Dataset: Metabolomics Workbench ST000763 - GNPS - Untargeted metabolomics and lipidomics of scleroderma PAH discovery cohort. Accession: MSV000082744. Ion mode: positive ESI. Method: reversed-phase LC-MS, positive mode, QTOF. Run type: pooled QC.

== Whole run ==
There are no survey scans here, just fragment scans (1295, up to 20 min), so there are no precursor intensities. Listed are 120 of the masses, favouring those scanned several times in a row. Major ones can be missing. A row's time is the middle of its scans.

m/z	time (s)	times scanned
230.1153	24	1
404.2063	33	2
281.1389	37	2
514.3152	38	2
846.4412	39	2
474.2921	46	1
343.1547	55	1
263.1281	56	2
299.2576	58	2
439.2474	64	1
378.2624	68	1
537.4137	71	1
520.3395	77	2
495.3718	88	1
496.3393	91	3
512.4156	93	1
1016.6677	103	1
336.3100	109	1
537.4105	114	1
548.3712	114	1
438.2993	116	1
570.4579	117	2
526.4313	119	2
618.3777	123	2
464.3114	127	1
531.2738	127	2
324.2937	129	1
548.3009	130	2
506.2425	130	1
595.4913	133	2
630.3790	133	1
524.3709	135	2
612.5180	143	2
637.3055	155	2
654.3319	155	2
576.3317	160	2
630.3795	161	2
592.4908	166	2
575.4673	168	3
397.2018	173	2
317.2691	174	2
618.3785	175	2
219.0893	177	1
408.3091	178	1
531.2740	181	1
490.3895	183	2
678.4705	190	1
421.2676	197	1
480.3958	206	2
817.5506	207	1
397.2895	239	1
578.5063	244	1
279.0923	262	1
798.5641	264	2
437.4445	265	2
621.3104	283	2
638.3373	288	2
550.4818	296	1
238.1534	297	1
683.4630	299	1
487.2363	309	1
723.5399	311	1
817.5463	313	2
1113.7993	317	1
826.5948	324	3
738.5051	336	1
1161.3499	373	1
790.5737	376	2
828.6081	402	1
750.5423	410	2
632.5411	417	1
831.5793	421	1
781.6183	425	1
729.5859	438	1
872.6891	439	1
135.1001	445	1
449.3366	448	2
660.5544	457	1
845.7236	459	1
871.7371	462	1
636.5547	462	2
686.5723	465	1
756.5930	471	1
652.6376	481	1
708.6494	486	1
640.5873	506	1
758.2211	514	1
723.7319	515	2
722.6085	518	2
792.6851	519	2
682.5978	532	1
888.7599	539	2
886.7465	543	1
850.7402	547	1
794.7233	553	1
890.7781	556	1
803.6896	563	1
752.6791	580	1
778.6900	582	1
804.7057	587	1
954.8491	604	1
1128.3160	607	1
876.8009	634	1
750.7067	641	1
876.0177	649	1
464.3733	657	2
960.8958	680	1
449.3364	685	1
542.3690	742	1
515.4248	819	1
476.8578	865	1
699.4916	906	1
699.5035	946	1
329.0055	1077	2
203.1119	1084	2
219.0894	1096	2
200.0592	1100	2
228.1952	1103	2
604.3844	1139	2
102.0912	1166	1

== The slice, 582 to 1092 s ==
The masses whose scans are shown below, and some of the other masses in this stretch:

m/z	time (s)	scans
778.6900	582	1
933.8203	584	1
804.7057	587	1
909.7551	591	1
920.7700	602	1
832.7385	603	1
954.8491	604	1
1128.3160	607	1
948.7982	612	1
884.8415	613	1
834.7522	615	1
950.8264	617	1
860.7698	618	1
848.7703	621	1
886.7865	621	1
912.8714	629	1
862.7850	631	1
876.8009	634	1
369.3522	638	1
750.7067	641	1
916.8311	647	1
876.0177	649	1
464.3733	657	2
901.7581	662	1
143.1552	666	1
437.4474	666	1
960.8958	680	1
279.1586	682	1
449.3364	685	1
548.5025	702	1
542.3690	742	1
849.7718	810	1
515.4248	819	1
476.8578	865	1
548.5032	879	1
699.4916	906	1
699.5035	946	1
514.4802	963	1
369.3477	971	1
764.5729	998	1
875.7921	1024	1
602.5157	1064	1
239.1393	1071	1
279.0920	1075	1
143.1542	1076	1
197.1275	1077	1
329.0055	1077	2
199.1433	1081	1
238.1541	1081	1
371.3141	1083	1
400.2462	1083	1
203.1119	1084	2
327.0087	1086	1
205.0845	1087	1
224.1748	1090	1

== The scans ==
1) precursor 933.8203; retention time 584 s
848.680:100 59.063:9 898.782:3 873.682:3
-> Tentative composition C57H109N2O7+. This ion alone may not settle the call.

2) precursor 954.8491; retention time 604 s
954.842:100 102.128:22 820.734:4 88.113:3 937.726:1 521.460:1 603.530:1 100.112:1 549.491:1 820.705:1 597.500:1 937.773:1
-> Low-mass fragments fit 102.128 C6H16N+, 88.113 C5H14N+.

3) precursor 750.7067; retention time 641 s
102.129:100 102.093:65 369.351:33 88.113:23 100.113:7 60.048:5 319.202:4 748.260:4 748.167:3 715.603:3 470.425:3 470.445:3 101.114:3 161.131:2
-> Low-mass fragments fit 102.129 C6H16N+, 100.113 C6H14N+.

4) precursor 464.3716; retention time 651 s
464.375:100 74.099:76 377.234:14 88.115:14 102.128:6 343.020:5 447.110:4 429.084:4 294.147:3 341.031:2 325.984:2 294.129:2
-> Tentative composition C28H50NO4+. A better scan would help confirm this.

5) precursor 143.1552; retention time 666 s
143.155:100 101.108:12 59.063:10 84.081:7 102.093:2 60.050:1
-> C8H19N2+; most likely C8H18N2 as [M+H]+. No structure assigned. Likely class: Organonitrogen compounds.
Fragment ions: 84.081 = C5H10N+ loss of C3H9N; 101.108 = C5H13N2+ loss of C3H6; 143.155 = C8H19N2+ precursor

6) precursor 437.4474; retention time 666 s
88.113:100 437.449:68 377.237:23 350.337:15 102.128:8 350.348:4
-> Tentative formulas, best first: C28H57N2O+, score 0.24. Low-mass fragments fit 102.128 C6H16N+, 88.113 C5H14N+.

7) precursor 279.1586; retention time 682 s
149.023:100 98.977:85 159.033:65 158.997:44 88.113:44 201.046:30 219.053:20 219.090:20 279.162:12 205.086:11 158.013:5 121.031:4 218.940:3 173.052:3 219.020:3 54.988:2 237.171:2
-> Likely calcium adduct ion: CaC10H27N2O4+.

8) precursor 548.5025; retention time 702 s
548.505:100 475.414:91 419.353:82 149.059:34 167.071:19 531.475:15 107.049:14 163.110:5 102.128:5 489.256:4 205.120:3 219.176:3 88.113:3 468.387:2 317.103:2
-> [M+NH4]+ of C35H62O3; probably Irganox 1076, CCCCCCCCCCCCCCCCCCOC(=O)CCc1cc(C(C)(C)C)c(O)c(C(C)(C)C)c1 or a near isomer.
Candidates for C35H62O3 [M+NH4]+, with the chance of each: Irganox 1076, CCCCCCCCCCCCCCCCCCOC(=O)CCc1cc(C(C)(C)C)c(O)c(C(C)(C)C)c1, p=0.43; octadecyl 3-(2,3-ditert-butyl-4-hydroxyphenyl)propanoate, CCCCCCCCCCCCCCCCCCOC(=O)CCc1ccc(O)c(C(C)(C)C)c1C(C)(C)C, p=0.03; none of these, p=0.54
Fragment ions: 107.049 = C7H7O+; 149.059 = C9H9O2+; 167.071 = C9H11O3+; 419.353 = C27H47O3+ loss of C8H19N; 475.414 = C31H55O3+ loss of C4H11N; 548.505 = C35H66NO3+ precursor

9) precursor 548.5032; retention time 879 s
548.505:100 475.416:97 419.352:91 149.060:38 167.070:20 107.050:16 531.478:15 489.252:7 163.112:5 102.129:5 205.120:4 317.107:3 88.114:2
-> [M+NH4]+ of C35H62O3; probably Irganox 1076, CCCCCCCCCCCCCCCCCCOC(=O)CCc1cc(C(C)(C)C)c(O)c(C(C)(C)C)c1 or a near isomer. Likely class: Fatty Acyls.
Candidates for C35H62O3 [M+NH4]+, with the chance of each: Irganox 1076, CCCCCCCCCCCCCCCCCCOC(=O)CCc1cc(C(C)(C)C)c(O)c(C(C)(C)C)c1, p=0.43; octadecyl 3-(2,3-ditert-butyl-4-hydroxyphenyl)propanoate, CCCCCCCCCCCCCCCCCCOC(=O)CCc1ccc(O)c(C(C)(C)C)c1C(C)(C)C, p=0.03; none of these, p=0.54
Fragment ions: 149.060 = C9H9O2+; 163.112 = C11H15O+; 167.070 = C9H11O3+; 419.352 = C27H47O3+ loss of C8H19N; 475.416 = C31H55O3+ loss of C4H11N; 531.478 = C35H63O3+ loss of NH3; 548.505 = C35H66NO3+ precursor

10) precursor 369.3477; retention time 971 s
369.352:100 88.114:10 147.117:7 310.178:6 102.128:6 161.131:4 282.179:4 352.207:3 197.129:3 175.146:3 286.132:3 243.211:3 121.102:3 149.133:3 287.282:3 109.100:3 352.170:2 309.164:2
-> Low-mass fragments fit 149.133 C11H17+, 147.117 C11H15+, 121.102 C9H13+, 102.128 C6H16N+.

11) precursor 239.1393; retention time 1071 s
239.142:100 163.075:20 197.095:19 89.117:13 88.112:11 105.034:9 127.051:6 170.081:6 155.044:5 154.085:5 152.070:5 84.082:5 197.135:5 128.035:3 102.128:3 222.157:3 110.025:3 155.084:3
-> Low-mass fragments fit 128.035 C5H6NO3+, 110.025 C5H4NO2+, 102.128 C6H16N+, 88.112 C5H14N+.

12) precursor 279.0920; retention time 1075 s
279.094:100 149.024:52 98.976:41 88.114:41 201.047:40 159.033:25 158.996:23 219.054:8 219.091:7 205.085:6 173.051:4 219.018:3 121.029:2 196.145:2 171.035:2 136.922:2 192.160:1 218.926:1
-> Composition C18H16OP+; not identified further. Much of the strong signal is not assigned to this ion.

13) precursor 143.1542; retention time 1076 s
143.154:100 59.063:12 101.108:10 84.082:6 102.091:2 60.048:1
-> C8H19N2+; most likely C8H18N2 as [M+H]+. No structure assigned. Likely class: Organonitrogen compounds.
Candidates for C8H18N2 [M+H]+, with the chance of each: N,N'-di(propan-2-yl)ethene-1,2-diamine, CC(C)NC=CNC(C)C, p=0.06; N,N'-di(propan-2-yl)ethanimidamide, CC(=NC(C)C)NC(C)C, p=0.06; none of these, p=0.88
Fragment ions: 84.082 = C5H10N+ loss of C3H9N; 101.108 = C5H13N2+ loss of C3H6; 143.154 = C8H19N2+ precursor

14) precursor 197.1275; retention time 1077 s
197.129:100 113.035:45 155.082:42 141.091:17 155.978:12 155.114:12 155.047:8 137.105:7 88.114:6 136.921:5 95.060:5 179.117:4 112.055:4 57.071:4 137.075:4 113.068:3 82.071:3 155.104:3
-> C10H17N2O2+; most likely C10H16N2O2 as [M+H]+. No structure assigned.
Fragment ions: 95.060 = C5H7N2+ loss of C5H10O2; 113.035 = C4H5N2O2+ loss of C6H12; 141.091 = C8H13O2+ loss of C2H4N2; 155.082 = C7H11N2O2+ loss of C3H6; 197.129 = C10H17N2O2+ precursor

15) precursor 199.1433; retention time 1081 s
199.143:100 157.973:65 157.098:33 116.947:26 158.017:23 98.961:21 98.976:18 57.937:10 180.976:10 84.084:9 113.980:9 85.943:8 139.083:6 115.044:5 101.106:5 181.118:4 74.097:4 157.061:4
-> Low-mass fragments fit 74.097 C4H12N+.

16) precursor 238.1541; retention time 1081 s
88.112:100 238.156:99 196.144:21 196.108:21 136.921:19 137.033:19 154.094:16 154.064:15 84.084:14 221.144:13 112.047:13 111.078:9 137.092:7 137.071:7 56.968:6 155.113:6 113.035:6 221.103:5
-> Tentative composition C12H20N3O2+. This ion alone may not settle the call.
Fragment ions: 88.112 = C5H14N+ loss of C7H6N2O2; 113.035 = C4H5N2O2+ loss of C8H15N; 137.071 = C7H9N2O+ loss of C5H11NO; 196.108 = C9H14N3O2+ loss of C3H6; 196.144 = C10H18N3O+ loss of C2H2O; 238.156 = C12H20N3O2+ precursor

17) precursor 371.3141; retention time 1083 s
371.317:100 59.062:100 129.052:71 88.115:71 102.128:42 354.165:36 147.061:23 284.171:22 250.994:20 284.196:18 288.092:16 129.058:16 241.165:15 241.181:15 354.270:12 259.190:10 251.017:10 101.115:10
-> Tentative composition C22H43O4+. A better scan would help confirm this.

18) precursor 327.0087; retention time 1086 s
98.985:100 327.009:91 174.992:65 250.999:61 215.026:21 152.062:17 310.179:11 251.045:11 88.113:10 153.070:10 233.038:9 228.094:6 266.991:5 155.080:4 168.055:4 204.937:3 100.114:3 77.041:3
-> C9H19Cl3O4P+; most likely C9H18Cl3O4P as [M+H]+. No structure assigned.

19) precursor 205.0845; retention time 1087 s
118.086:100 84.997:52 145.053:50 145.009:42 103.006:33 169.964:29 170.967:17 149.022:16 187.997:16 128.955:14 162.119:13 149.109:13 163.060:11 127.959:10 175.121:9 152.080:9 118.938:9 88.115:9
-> Likely calcium adduct ion: CaC6H17N2O3+. A better scan would help confirm this.

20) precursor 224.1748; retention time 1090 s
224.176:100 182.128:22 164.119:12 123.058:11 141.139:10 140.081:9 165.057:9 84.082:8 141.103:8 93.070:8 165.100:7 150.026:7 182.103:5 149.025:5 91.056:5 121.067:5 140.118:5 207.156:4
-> Neutral losses: C3H6 to 182.128. Low-mass fragments fit 141.139 C8H17N2+, 141.103 C7H13N2O+, 140.118 C7H14N3+, 140.081 C6H10N3O+, 93.070 C7H9+.

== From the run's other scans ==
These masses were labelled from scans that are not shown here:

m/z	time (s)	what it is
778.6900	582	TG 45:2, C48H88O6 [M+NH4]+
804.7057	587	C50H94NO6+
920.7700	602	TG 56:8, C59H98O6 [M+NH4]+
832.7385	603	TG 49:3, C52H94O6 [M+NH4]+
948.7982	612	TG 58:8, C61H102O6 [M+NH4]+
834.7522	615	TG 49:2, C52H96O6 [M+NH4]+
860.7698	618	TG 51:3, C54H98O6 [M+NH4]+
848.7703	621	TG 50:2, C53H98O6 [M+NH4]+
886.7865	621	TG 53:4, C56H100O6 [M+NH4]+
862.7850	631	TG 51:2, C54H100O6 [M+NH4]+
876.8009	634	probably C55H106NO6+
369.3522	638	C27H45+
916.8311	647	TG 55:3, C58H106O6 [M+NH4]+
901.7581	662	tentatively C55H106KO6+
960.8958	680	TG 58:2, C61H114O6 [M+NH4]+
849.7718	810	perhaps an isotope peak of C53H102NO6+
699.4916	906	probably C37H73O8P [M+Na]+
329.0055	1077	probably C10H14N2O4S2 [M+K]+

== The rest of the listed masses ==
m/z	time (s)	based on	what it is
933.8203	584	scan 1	tentatively C57H109N2O7+
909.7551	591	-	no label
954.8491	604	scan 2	no label
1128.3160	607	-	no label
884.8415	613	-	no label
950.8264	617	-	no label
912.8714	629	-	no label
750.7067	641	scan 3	no label
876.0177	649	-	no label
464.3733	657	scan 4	tentatively C28H50NO4+
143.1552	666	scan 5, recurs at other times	probably C8H18N2 [M+H]+ (perhaps background, or a peak's tail)
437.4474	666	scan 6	no label
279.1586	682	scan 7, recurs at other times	probably a calcium adduct ion (perhaps background, or a peak's tail)
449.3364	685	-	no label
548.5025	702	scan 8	likely Irganox 1076 or an isomer, C35H62O3 [M+NH4]+, usually a lab contaminant
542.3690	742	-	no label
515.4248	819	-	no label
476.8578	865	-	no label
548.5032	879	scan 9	likely Irganox 1076 or an isomer, C35H62O3 [M+NH4]+, usually a lab contaminant
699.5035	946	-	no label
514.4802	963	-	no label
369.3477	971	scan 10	no label
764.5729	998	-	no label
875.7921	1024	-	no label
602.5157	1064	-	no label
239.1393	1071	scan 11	no label
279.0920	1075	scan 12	probably C18H16OP+ (the spectrum may be mixed)
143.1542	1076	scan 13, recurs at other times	probably C8H18N2 [M+H]+ (perhaps background, or a peak's tail)
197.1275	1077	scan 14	probably C10H16N2O2 [M+H]+
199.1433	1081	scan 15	no label
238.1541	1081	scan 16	tentatively C12H20N3O2+
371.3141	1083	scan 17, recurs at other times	tentatively C22H43O4+ (perhaps background, or a peak's tail)
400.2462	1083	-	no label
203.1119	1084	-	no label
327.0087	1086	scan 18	probably C9H18Cl3O4P [M+H]+
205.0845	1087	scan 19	probably a calcium adduct ion
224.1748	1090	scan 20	no label